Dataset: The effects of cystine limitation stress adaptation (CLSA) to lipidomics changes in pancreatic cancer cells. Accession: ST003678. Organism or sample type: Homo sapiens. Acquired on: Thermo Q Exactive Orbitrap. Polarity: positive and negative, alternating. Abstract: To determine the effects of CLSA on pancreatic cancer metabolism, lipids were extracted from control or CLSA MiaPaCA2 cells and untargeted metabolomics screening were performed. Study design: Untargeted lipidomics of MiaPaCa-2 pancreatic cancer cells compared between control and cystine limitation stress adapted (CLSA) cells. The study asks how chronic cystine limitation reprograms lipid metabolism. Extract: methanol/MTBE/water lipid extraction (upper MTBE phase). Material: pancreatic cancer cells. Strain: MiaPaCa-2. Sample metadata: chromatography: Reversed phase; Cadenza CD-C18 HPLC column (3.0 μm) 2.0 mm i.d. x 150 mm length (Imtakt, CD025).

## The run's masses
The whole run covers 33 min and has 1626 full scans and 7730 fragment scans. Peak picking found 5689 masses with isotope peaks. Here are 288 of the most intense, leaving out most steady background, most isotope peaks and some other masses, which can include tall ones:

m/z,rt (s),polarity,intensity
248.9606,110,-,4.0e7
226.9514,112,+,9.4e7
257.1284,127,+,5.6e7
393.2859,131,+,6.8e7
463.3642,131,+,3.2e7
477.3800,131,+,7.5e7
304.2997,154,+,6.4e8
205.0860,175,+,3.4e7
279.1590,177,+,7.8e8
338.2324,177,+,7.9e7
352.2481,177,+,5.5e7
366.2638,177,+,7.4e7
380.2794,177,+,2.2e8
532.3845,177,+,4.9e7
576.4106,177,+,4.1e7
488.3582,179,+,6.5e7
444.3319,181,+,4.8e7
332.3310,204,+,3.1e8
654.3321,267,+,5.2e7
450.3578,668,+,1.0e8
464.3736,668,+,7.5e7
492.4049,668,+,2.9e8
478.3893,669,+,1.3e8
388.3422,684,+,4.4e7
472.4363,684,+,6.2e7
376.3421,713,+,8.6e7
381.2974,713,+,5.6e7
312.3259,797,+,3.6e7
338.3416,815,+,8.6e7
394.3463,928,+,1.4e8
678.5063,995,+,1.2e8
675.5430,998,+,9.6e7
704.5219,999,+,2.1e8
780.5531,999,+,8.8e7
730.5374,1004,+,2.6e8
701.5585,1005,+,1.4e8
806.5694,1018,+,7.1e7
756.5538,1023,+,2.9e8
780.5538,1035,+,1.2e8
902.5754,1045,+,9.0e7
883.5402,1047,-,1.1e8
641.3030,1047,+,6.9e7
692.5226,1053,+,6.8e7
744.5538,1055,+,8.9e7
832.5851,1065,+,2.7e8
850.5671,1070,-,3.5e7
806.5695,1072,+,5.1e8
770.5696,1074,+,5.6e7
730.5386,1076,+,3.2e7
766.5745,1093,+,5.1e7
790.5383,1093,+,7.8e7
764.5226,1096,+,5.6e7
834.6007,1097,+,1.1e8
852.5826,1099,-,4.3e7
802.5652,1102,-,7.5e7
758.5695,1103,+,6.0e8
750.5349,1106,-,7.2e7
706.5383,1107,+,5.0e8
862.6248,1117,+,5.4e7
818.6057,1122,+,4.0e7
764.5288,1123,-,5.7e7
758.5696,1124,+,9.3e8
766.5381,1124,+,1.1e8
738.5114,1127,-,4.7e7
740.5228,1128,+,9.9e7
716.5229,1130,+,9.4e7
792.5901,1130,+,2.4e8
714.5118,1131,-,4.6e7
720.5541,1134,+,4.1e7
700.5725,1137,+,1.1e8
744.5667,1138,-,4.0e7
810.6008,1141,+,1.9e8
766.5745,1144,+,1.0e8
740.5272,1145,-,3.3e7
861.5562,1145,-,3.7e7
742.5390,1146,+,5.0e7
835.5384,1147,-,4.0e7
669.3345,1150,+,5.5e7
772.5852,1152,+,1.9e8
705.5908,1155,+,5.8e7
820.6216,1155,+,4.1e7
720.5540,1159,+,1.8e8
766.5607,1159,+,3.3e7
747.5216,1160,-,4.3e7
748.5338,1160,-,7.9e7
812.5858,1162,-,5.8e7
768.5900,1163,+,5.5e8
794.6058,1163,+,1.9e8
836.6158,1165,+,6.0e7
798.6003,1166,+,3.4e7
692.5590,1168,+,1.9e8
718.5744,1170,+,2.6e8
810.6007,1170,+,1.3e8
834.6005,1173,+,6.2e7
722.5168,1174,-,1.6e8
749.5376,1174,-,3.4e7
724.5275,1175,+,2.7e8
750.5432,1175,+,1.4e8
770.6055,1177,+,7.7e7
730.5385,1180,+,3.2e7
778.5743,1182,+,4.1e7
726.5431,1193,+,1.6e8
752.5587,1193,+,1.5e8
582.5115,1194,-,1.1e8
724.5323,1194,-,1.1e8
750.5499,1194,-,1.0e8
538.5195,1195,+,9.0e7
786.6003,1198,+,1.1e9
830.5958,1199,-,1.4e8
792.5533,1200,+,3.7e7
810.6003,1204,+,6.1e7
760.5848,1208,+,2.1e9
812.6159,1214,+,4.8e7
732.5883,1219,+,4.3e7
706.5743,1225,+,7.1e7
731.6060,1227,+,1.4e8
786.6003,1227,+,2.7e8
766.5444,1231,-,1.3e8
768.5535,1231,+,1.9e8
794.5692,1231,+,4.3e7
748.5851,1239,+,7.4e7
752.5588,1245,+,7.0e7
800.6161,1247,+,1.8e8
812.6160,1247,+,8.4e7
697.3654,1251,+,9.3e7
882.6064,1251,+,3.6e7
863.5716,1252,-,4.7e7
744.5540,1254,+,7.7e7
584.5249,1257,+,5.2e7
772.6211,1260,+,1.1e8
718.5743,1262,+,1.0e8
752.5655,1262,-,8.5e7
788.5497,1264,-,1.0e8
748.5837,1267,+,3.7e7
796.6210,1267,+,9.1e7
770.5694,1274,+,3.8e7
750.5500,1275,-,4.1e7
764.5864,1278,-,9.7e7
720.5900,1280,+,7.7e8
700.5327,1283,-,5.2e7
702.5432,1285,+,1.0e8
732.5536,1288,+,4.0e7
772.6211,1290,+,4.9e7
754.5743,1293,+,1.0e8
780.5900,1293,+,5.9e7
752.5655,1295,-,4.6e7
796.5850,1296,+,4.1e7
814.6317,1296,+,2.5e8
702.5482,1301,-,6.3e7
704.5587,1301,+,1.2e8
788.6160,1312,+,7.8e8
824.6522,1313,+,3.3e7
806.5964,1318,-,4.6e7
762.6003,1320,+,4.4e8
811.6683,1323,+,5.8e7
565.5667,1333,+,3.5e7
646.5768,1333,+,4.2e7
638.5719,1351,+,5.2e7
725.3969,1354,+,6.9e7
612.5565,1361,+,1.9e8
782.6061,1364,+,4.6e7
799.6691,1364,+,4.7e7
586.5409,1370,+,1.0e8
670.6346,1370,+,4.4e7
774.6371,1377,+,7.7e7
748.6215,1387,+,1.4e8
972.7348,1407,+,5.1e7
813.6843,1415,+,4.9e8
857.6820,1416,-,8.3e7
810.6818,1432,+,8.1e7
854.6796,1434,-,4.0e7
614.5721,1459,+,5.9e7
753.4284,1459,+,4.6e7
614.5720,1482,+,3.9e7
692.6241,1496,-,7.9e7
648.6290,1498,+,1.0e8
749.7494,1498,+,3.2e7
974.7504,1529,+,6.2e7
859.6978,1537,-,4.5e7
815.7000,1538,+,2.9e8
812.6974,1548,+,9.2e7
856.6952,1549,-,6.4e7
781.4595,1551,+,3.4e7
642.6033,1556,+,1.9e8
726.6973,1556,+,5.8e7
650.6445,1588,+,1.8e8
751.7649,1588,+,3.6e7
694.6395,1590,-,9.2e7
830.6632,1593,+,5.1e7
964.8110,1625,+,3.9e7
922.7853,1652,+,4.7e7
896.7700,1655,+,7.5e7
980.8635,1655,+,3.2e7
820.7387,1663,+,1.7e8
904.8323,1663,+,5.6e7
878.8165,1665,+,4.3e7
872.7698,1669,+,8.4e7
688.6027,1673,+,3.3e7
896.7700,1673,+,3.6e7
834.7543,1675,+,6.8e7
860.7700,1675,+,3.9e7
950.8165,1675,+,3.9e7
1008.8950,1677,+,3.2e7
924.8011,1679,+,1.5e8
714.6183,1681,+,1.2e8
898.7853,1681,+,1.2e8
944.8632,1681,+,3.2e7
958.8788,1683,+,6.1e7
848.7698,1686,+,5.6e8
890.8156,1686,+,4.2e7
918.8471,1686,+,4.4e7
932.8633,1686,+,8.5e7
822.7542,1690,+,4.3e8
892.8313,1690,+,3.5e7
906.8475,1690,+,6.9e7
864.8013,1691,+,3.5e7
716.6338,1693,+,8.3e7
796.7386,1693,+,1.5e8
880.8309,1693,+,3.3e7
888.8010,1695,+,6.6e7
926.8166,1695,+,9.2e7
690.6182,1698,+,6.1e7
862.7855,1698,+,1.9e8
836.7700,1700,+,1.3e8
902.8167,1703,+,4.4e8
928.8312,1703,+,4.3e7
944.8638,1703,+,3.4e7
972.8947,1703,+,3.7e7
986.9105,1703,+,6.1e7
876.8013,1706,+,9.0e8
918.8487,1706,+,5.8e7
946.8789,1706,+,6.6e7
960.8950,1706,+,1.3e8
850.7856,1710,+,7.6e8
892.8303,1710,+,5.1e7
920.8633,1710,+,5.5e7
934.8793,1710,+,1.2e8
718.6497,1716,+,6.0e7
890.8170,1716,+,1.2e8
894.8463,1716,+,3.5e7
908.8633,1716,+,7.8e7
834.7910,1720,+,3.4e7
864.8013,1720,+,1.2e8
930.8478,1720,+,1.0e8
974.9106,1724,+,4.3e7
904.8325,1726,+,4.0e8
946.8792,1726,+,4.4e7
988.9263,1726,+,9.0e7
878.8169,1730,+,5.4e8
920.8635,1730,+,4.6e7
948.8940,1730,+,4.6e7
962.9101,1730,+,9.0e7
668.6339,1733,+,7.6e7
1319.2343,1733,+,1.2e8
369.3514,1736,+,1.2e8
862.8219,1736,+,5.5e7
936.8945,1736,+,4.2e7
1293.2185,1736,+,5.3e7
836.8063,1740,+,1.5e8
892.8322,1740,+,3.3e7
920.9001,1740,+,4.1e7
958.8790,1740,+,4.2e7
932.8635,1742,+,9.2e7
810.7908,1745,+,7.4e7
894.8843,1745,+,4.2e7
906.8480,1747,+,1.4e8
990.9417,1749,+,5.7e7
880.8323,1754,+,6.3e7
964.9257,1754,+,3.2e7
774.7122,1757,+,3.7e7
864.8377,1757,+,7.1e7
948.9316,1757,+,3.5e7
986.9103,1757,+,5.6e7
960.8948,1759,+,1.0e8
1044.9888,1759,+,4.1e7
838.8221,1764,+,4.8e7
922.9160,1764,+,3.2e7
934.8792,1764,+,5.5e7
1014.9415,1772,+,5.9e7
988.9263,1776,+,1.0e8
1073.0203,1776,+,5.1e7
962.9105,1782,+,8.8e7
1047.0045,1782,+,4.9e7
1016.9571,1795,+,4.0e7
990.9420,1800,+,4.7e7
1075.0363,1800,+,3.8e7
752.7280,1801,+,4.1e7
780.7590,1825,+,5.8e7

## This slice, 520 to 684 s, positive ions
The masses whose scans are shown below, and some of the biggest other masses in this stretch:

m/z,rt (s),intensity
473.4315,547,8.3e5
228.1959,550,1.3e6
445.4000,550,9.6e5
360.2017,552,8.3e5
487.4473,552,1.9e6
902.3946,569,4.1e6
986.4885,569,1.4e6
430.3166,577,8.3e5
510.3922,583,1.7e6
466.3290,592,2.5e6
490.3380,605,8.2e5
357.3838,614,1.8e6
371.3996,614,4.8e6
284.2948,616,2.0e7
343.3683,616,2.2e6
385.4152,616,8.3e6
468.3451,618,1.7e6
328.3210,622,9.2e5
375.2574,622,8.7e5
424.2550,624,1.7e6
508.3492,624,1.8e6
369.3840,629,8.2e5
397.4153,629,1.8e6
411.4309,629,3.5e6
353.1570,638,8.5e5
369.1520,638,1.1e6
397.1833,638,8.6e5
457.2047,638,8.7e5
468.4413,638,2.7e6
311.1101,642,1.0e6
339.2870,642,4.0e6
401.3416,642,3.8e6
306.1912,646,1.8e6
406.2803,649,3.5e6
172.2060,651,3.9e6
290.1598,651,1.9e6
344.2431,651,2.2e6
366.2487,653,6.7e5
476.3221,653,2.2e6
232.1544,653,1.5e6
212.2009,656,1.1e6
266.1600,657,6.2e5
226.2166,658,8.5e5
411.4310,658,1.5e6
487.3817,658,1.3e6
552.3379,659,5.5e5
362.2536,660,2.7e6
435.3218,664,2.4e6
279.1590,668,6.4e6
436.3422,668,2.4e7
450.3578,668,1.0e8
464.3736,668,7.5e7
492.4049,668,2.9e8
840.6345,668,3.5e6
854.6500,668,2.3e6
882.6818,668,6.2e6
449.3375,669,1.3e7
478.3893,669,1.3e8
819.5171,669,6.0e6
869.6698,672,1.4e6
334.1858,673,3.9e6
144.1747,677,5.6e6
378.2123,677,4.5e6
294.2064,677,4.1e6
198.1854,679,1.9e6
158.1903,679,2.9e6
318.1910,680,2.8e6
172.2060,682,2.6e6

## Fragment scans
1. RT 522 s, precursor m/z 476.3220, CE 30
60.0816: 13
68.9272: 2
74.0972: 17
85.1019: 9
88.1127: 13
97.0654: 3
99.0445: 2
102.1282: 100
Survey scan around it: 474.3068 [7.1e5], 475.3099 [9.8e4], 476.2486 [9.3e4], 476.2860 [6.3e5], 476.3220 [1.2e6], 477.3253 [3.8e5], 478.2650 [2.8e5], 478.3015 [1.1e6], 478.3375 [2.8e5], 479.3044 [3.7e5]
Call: Small ions: 102.1282 C6H16N+, 88.1127 C5H14N+, 85.1019 C6H13+, 74.0972 C4H12N+. Ranked ion formulas (unconfirmed): C24H46NO8+ 0.83.

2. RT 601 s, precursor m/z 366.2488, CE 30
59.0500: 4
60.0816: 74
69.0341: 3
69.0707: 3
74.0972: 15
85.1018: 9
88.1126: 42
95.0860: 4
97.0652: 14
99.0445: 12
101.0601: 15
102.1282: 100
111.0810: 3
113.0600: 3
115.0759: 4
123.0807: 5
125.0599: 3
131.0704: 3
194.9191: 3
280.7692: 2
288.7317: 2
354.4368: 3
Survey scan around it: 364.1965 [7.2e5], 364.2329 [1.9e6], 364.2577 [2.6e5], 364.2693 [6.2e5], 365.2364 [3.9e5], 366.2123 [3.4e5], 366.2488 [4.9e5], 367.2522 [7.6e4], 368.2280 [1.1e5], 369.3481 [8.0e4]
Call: Tentative composition C17H36NO7+. Estimated probability 0.79.
Peaks:
59.0500: C3H7O+
85.1018: C6H13+
97.0652: C6H9O+
99.0445: C5H7O2+
101.0601: C5H9O2+
123.0807: C8H11O+

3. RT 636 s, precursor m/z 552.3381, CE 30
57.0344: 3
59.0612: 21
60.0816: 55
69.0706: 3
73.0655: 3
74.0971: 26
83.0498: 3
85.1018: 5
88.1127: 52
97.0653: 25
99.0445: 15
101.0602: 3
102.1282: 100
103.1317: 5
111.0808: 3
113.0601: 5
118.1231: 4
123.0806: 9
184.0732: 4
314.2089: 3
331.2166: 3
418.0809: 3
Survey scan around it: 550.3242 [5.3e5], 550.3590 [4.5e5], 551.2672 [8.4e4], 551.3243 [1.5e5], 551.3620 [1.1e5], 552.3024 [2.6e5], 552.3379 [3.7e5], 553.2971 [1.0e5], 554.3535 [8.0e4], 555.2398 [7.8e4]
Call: Small ions: 123.0806 C8H11O+, 113.0601 C6H9O2+, 102.1282 C6H16N+, 99.0445 C5H7O2+, 97.0653 C6H9O+, 88.1127 C5H14N+, 85.1018 C6H13+, 74.0971 C4H12N+, 59.0612 C2H7N2+.

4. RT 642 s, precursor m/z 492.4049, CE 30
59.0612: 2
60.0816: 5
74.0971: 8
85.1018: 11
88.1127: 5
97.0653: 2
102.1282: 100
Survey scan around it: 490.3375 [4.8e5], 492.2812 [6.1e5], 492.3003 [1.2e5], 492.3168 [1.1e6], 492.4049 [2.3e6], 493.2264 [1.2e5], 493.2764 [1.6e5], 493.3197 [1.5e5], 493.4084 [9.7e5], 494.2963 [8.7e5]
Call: Tentative composition C30H54NO4+. Estimated probability 0.81.
Peaks:
85.1018: C6H13+

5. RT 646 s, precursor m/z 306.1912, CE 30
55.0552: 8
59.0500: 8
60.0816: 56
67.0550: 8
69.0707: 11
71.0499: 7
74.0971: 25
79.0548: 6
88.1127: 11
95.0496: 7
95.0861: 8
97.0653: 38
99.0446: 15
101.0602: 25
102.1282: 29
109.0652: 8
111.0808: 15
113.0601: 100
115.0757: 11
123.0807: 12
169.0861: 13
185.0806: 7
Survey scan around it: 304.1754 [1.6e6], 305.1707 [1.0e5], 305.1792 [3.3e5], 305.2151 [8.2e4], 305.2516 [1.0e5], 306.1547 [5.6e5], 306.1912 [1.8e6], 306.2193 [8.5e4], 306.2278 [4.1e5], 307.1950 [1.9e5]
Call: The ion is C14H28NO6+. Estimated probability 0.91.
Peaks:
55.0552: C4H7+
59.0500: C3H7O+
67.0550: C5H7+
69.0707: C5H9+
71.0499: C4H7O+
79.0548: C6H7+
95.0496: C6H7O+
95.0861: C7H11+
97.0653: C6H9O+
99.0446: C5H7O2+
101.0602: C5H9O2+
109.0652: C7H9O+
111.0808: C7H11O+ loss of C7H17NO5
113.0601: C6H9O2+ loss of C8H19NO4
115.0757: C6H11O2+ loss of C8H17NO4
123.0807: C8H11O+

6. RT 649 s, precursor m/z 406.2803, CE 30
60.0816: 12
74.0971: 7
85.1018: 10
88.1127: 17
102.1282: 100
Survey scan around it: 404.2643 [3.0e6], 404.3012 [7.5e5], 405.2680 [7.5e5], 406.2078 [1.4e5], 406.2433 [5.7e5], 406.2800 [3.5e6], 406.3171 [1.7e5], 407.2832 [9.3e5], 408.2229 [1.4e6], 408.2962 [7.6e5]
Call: Tentative composition C20H40NO7+. This ion alone may not settle the call. Estimated probability 0.51.
Peaks:
60.0816: C3H10N+
74.0971: C4H12N+
85.1018: C6H13+
88.1127: C5H14N+
102.1282: C6H16N+

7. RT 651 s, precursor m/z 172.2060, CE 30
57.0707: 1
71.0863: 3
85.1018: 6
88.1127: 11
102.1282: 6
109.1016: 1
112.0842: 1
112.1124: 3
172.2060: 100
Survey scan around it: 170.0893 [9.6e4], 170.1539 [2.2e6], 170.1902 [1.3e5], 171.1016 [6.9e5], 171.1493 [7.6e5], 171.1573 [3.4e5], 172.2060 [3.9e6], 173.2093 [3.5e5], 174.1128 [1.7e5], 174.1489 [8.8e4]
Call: The ion is C11H26N+. Estimated probability 1.00. Class: Organonitrogen compounds.
Peaks:
57.0707: C4H9+ loss of C7H17N
71.0863: C5H11+ loss of C6H15N
85.1018: C6H13+ loss of C5H13N
88.1127: C5H14N+ loss of C6H12
102.1282: C6H16N+ loss of C5H10
172.2060: C11H26N+ (precursor)

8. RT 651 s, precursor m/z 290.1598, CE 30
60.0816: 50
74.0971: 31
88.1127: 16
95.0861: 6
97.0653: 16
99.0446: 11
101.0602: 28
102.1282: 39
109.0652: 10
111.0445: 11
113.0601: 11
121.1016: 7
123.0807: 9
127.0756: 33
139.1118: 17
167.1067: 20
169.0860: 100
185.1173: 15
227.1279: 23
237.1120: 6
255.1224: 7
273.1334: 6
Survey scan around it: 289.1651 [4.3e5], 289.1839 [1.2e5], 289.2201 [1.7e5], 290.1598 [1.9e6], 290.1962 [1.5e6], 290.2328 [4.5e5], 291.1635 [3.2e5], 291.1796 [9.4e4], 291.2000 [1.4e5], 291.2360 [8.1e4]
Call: The ion is C13H24NO6+. Estimated probability 0.95.
Peaks:
95.0861: C7H11+ loss of C6H13NO6
97.0653: C6H9O+ loss of C7H15NO5
99.0446: C5H7O2+ loss of C8H17NO4
101.0602: C5H9O2+ loss of C8H15NO4
109.0652: C7H9O+ loss of C6H15NO5
111.0445: C6H7O2+ loss of C7H17NO4
113.0601: C6H9O2+ loss of C7H15NO4
121.1016: C9H13+ loss of C4H11NO6
123.0807: C8H11O+ loss of C5H13NO5
127.0756: C7H11O2+ loss of C6H13NO4
139.1118: C9H15O+ loss of C4H9NO5
167.1067: C10H15O2+ loss of C3H9NO4
169.0860: C9H13O3+ loss of C4H11NO3
185.1173: C10H17O3+ loss of C3H7NO3
227.1279: C12H19O4+ loss of CH5NO2
237.1120: C13H17O4+ loss of 2 H2O + NH3
255.1224: C13H19O5+ loss of H2O + NH3
273.1334: C13H21O6+ loss of NH3

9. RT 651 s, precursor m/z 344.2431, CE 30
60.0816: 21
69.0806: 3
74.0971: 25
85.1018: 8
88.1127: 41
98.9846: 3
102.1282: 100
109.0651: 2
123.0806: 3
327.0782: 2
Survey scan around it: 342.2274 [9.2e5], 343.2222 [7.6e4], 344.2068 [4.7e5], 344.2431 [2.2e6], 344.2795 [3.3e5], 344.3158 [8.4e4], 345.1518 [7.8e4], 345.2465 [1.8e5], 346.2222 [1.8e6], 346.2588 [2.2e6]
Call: Tentative composition C18H34NO5+. Estimated probability 0.81.
Peaks:
60.0816: C3H10N+
74.0971: C4H12N+
85.1018: C6H13+
88.1127: C5H14N+
102.1282: C6H16N+

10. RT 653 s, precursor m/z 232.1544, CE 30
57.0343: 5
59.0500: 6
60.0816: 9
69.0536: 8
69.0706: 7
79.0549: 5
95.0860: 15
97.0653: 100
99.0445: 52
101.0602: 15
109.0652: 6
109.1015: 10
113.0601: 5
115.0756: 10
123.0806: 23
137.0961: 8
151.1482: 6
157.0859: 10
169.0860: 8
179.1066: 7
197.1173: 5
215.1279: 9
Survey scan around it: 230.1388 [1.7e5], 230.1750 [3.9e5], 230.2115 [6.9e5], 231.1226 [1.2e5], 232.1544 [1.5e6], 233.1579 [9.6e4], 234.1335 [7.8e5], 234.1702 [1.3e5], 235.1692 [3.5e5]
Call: The ion is C11H22NO4+. Estimated probability 1.00.
Peaks:
57.0343: C3H5O+ loss of C8H17NO3
59.0500: C3H7O+ loss of C8H15NO3
69.0706: C5H9+ loss of C6H13NO4
79.0549: C6H7+
95.0860: C7H11+ loss of C4H11NO4
97.0653: C6H9O+ loss of C5H13NO3
99.0445: C5H7O2+ loss of C6H15NO2
101.0602: C5H9O2+ loss of C6H13NO2
109.0652: C7H9O+
109.1015: C8H13+ loss of C3H9NO4
113.0601: C6H9O2+ loss of C5H13NO2
115.0756: C6H11O2+ loss of C5H11NO2
123.0806: C8H11O+
137.0961: C9H13O+
157.0859: C8H13O3+ loss of C3H9NO
169.0860: C9H13O3+
179.1066: C11H15O2+ loss of 2 H2O + NH3
197.1173: C11H17O3+ loss of H2O + NH3
215.1279: C11H19O4+ loss of NH3

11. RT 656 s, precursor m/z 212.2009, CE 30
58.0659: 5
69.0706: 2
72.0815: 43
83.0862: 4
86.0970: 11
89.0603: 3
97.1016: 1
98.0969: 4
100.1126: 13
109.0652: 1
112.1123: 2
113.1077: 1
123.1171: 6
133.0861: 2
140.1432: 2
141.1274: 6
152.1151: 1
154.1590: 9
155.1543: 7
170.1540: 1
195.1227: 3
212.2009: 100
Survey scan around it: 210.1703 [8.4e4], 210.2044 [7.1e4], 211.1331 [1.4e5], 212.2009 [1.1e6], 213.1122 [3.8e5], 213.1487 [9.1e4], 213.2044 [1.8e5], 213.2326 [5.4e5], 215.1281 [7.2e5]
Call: The ion is C13H26NO+. Estimated probability 0.99.
Peaks:
58.0659: C3H8N+ loss of C10H18O
72.0815: C4H10N+ loss of C9H16O
83.0862: C6H11+ loss of C7H15NO
86.0970: C5H12N+ loss of C8H14O
98.0969: C6H12N+ loss of C7H14O
100.1126: C6H14N+ loss of C7H12O
112.1123: C7H14N+ loss of C6H12O
123.1171: C9H15+ loss of C4H11NO
140.1432: C9H18N+ loss of C4H8O
141.1274: C9H17O+ loss of C4H9N
154.1590: C10H20N+ loss of C3H6O
212.2009: C13H26NO+ (precursor)

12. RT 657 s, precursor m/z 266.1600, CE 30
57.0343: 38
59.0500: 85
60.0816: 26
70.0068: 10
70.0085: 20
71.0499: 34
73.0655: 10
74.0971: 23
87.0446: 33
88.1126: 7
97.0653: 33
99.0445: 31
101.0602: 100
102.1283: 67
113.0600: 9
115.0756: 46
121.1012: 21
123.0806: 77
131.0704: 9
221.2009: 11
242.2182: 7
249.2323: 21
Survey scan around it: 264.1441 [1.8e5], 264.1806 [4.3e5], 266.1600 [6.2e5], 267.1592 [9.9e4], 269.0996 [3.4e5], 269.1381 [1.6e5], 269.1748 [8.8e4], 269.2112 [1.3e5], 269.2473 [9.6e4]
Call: The ion is C11H24NO6+. Estimated probability 0.94.
Peaks:
57.0343: C3H5O+
59.0500: C3H7O+
71.0499: C4H7O+ loss of C7H17NO5
73.0655: C4H9O+ loss of C7H15NO5
87.0446: C4H7O2+ loss of C7H17NO4
97.0653: C6H9O+
99.0445: C5H7O2+
101.0602: C5H9O2+ loss of C6H15NO4
113.0600: C6H9O2+
115.0756: C6H11O2+ loss of C5H13NO4
121.1012: C9H13+
123.0806: C8H11O+
131.0704: C6H11O3+ loss of C5H13NO3

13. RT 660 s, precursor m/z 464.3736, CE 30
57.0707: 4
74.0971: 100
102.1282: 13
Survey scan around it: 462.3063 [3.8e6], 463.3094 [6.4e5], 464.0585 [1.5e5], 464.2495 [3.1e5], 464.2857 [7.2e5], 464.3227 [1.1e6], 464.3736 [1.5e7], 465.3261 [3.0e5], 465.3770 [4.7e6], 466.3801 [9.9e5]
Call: Tentative composition C28H50NO4+. Estimated probability 0.78.
Peaks:
57.0707: C4H9+
74.0971: C4H12N+
102.1282: C6H16N+

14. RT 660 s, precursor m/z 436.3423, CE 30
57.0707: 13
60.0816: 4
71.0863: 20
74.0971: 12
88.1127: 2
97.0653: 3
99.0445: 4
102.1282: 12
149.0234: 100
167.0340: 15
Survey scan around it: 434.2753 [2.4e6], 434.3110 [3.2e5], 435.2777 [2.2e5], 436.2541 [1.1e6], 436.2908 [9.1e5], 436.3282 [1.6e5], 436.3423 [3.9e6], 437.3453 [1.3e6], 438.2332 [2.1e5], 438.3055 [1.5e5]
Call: Ion C26H46NO4+, likely [M+NH4]+ of C26H42O4; structure open. Estimated probability 0.91.
Chance of each structure for C26H42O4 [M+NH4]+:
Dinonyl phthalate, CCCCCCCCCOC(=O)c1ccccc1C(=O)OCCCCCCCCC 11%
Octyl decyl phthalate, CCCCCCCCCCOC(=O)c1ccccc1C(=O)OCCCCCCCC 5%
1-O-heptyl 2-O-undecyl benzene-1,2-dicarboxylate, CCCCCCCCCCCOC(=O)c1ccccc1C(=O)OCCCCCCC 4%
bis(2-ethylheptyl) benzene-1,2-dicarboxylate, CCCCCC(CC)COC(=O)c1ccccc1C(=O)OCC(CC)CCCCC 3%
something else 77%
Peaks:
57.0707: C4H9+
71.0863: C5H11+
149.0234: C8H5O3+
167.0340: C8H7O4+

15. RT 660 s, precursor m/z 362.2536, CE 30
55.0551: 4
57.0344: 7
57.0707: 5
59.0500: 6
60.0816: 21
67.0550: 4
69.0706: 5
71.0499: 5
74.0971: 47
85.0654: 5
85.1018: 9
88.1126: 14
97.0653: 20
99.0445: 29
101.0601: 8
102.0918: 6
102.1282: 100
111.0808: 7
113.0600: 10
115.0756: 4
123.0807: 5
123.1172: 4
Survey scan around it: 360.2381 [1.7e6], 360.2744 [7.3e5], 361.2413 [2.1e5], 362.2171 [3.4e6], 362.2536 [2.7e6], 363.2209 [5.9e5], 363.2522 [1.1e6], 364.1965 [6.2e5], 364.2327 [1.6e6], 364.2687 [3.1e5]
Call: The ion is C18H36NO6+. Estimated probability 0.92.
Peaks:
55.0551: C4H7+
57.0344: C3H5O+
57.0707: C4H9+
59.0500: C3H7O+
69.0706: C5H9+
71.0499: C4H7O+
85.0654: C5H9O+
85.1018: C6H13+
97.0653: C6H9O+
99.0445: C5H7O2+
101.0601: C5H9O2+
111.0808: C7H11O+
113.0600: C6H9O2+
115.0756: C6H11O2+
123.0807: C8H11O+
123.1172: C9H15+

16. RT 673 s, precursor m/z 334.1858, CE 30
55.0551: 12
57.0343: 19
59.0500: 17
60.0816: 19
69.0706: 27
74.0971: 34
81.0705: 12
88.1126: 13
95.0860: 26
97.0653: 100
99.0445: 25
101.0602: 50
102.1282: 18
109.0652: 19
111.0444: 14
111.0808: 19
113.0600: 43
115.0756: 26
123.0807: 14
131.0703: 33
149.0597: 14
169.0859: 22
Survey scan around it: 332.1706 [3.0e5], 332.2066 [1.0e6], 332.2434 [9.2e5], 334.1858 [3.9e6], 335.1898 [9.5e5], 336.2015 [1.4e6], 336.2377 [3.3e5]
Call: The ion is C15H28NO7+. Estimated probability 0.98.
Peaks:
55.0551: C4H7+
57.0343: C3H5O+
59.0500: C3H7O+
69.0706: C5H9+
81.0705: C6H9+
95.0860: C7H11+
97.0653: C6H9O+
99.0445: C5H7O2+
101.0602: C5H9O2+
109.0652: C7H9O+
111.0444: C6H7O2+
111.0808: C7H11O+
113.0600: C6H9O2+
115.0756: C6H11O2+
123.0807: C8H11O+
131.0703: C6H11O3+
149.0597: C9H9O2+
169.0859: C9H13O3+ loss of C6H15NO4

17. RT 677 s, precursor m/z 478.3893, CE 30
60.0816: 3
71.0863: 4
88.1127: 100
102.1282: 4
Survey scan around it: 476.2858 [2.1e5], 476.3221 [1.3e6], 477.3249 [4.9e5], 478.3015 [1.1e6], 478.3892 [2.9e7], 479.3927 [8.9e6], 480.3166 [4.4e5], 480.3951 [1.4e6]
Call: Tentative composition C29H52NO4+. Estimated probability 0.84.
Peaks:
71.0863: C5H11+
88.1127: C5H14N+
102.1282: C6H16N+

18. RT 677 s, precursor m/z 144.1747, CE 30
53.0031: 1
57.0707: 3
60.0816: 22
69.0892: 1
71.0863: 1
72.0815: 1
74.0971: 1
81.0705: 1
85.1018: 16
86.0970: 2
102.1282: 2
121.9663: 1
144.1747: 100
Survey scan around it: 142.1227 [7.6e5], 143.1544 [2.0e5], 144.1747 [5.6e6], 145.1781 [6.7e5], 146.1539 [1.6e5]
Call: Ion C9H22N+, likely [M+H]+ of C9H21N; structure open. Estimated probability 0.97. Class: Organonitrogen compounds.
Peaks:
57.0707: C4H9+ loss of C5H13N
60.0816: C3H10N+ loss of C6H12
85.1018: C6H13+ loss of C3H9N
86.0970: C5H12N+ loss of C4H10
102.1282: C6H16N+ loss of C3H6
144.1747: C9H22N+ (precursor)

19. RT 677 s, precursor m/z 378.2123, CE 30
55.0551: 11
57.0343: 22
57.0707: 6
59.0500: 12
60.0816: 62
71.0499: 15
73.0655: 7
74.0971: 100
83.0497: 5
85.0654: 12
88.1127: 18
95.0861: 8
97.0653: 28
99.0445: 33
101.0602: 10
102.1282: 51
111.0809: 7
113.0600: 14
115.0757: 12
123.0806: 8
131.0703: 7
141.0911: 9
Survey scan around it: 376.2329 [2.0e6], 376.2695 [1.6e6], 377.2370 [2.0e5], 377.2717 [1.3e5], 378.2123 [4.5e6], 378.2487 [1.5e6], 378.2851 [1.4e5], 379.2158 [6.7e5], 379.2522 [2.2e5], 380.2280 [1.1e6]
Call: The ion is C17H32NO8+. Estimated probability 0.96.
Peaks:
55.0551: C4H7+
57.0343: C3H5O+
57.0707: C4H9+
59.0500: C3H7O+
71.0499: C4H7O+
73.0655: C4H9O+
83.0497: C5H7O+
85.0654: C5H9O+
95.0861: C7H11+
97.0653: C6H9O+
99.0445: C5H7O2+
101.0602: C5H9O2+
111.0809: C7H11O+
113.0600: C6H9O2+
115.0757: C6H11O2+
123.0806: C8H11O+
131.0703: C6H11O3+
141.0911: C8H13O2+

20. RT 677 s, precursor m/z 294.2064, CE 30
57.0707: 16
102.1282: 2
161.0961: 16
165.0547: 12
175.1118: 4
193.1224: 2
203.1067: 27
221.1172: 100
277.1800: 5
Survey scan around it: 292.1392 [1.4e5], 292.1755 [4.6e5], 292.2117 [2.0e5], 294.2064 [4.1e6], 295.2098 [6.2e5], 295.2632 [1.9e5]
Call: The ion is C17H28NO3+. Estimated probability 1.00.
Peaks:
57.0707: C4H9+
161.0961: C11H13O+ loss of C6H15NO2
165.0547: C9H9O3+ loss of C8H19N
175.1118: C12H15O+ loss of C5H13NO2
221.1172: C13H17O3+ loss of C4H11N
277.1800: C17H25O3+ loss of NH3

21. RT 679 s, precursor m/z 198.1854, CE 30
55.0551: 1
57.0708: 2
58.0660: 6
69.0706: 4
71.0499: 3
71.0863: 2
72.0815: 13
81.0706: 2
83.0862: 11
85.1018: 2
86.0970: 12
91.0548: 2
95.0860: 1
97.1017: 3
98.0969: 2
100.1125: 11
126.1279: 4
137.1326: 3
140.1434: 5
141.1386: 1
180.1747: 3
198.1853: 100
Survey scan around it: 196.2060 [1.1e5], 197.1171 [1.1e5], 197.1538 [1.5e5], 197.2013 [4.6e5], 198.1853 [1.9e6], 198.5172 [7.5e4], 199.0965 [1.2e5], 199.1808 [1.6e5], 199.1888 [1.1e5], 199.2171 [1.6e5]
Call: The ion is C12H24NO+. Estimated probability 1.00.
Peaks:
55.0551: C4H7+ loss of C8H17NO
57.0708: C4H9+ loss of C8H15NO
58.0660: C3H8N+ loss of C9H16O
69.0706: C5H9+ loss of C7H15NO
71.0499: C4H7O+ loss of C8H17N
71.0863: C5H11+ loss of C7H13NO
72.0815: C4H10N+ loss of C8H14O
81.0706: C6H9+ loss of C6H15NO
83.0862: C6H11+ loss of C6H13NO
85.1018: C6H13+ loss of C6H11NO
86.0970: C5H12N+ loss of C7H12O
91.0548: C7H7+
95.0860: C7H11+ loss of C5H13NO
97.1017: C7H13+ loss of C5H11NO
98.0969: C6H12N+ loss of C6H12O
100.1125: C6H14N+ loss of C6H10O
126.1279: C8H16N+ loss of C4H8O
137.1326: C10H17+ loss of C2H7NO
140.1434: C9H18N+ loss of C3H6O
180.1747: C12H22N+ loss of H2O
198.1853: C12H24NO+ (precursor)

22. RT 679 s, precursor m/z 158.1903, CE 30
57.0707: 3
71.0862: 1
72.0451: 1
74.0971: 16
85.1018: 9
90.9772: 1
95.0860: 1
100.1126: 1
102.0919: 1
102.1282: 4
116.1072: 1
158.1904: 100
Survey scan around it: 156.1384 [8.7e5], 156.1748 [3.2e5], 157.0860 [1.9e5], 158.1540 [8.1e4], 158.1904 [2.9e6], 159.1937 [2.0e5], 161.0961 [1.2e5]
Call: Ion C10H24N+, likely [M+H]+ of C10H23N; structure open. Estimated probability 0.99. Class: Organonitrogen compounds.
Chance of each structure for C10H23N [M+H]+:
N-butyl-3-methylpentan-2-amine, CCCCNC(C)C(C)CC 9%
N-butan-2-yl-3-methylpentan-2-amine, CCC(C)NC(C)C(C)CC 8%
something else 83%
Peaks:
57.0707: C4H9+ loss of C6H15N
74.0971: C4H12N+ loss of C6H12
85.1018: C6H13+ loss of C4H11N
100.1126: C6H14N+ loss of C4H10
102.1282: C6H16N+ loss of C4H8
158.1904: C10H24N+ (precursor)

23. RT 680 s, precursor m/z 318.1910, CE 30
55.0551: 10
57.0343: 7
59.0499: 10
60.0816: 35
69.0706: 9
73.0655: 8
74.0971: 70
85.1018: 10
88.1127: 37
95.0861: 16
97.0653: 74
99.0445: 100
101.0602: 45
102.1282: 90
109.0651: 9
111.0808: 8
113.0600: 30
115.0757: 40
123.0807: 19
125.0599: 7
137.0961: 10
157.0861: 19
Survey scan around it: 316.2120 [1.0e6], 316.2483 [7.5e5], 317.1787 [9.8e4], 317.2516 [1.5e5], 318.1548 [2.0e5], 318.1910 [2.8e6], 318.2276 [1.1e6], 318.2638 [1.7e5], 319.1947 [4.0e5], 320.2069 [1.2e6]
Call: The ion is C15H28NO6+. Estimated probability 0.94.
Peaks:
55.0551: C4H7+
57.0343: C3H5O+
59.0499: C3H7O+
69.0706: C5H9+
73.0655: C4H9O+
85.1018: C6H13+
95.0861: C7H11+
97.0653: C6H9O+
99.0445: C5H7O2+
101.0602: C5H9O2+
109.0651: C7H9O+
111.0808: C7H11O+
113.0600: C6H9O2+
115.0757: C6H11O2+
123.0807: C8H11O+ loss of C7H17NO5
125.0599: C7H9O2+ loss of C8H19NO4
137.0961: C9H13O+ loss of C6H15NO5
157.0861: C8H13O3+ loss of C7H15NO3

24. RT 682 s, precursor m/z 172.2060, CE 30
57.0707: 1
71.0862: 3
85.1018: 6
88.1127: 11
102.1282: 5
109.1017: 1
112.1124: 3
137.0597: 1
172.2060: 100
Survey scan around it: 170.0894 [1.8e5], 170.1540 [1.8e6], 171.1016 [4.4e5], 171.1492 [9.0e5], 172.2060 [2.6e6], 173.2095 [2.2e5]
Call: The ion is C11H26N+. Estimated probability 1.00.
Peaks:
57.0707: C4H9+ loss of C7H17N
71.0862: C5H11+ loss of C6H15N
85.1018: C6H13+ loss of C5H13N
88.1127: C5H14N+ loss of C6H12
102.1282: C6H16N+ loss of C5H10
172.2060: C11H26N+ (precursor)

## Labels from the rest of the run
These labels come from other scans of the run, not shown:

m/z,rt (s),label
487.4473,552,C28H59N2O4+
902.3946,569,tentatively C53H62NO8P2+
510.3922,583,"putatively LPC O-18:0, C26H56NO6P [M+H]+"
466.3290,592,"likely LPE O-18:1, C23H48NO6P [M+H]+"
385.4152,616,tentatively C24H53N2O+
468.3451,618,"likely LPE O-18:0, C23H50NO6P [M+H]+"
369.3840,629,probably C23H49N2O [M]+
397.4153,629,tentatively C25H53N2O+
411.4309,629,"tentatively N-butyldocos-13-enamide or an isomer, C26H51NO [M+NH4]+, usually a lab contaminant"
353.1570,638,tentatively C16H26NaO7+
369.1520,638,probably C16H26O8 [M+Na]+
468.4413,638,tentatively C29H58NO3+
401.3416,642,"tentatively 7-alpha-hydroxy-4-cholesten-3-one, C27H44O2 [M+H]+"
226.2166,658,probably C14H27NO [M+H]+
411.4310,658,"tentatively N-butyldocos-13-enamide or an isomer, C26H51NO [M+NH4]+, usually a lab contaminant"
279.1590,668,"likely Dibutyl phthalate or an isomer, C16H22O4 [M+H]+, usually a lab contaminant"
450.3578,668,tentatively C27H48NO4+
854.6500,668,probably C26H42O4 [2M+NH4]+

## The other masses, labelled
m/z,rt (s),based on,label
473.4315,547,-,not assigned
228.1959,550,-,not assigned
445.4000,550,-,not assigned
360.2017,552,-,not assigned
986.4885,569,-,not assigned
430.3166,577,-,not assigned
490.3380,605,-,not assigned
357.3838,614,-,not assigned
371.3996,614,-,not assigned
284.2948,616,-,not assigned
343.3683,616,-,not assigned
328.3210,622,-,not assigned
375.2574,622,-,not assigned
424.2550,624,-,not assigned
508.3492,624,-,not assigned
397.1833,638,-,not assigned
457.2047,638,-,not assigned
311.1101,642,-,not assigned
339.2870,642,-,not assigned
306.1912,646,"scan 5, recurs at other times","C14H28NO6+ (perhaps background, or a peak's tail)"
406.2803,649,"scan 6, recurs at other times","tentatively C20H40NO7+ (perhaps background, or a peak's tail)"
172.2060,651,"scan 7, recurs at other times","C11H26N+ (perhaps background, or a peak's tail)"
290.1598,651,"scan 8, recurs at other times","C13H24NO6+ (perhaps background, or a peak's tail)"
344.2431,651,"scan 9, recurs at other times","tentatively C18H34NO5+ (perhaps background, or a peak's tail)"
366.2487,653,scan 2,tentatively C17H36NO7+
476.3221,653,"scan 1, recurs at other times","not assigned (perhaps background, or a peak's tail)"
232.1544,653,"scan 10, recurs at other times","C11H22NO4+ (perhaps background, or a peak's tail)"
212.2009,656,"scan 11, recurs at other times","C13H26NO+ (perhaps background, or a peak's tail)"
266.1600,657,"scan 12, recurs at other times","C11H24NO6+ (perhaps background, or a peak's tail)"
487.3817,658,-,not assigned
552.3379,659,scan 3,not assigned
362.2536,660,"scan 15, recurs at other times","C18H36NO6+ (perhaps background, or a peak's tail)"
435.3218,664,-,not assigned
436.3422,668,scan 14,probably C26H42O4 [M+NH4]+
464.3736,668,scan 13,tentatively C28H50NO4+
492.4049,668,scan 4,tentatively C30H54NO4+
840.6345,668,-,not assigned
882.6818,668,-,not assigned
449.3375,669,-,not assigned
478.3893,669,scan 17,tentatively C29H52NO4+
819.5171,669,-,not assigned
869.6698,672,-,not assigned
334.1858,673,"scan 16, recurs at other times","C15H28NO7+ (perhaps background, or a peak's tail)"
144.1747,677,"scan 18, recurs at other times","probably C9H21N [M+H]+ (perhaps background, or a peak's tail)"
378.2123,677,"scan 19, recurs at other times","C17H32NO8+ (perhaps background, or a peak's tail)"
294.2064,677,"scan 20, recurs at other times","C17H28NO3+ (perhaps background, or a peak's tail)"
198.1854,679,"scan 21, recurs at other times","C12H24NO+ (perhaps background, or a peak's tail)"
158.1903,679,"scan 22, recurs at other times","probably C10H23N [M+H]+ (perhaps background, or a peak's tail)"
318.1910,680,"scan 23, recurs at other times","C15H28NO6+ (perhaps background, or a peak's tail)"
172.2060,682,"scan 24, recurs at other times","C11H26N+ (perhaps background, or a peak's tail)"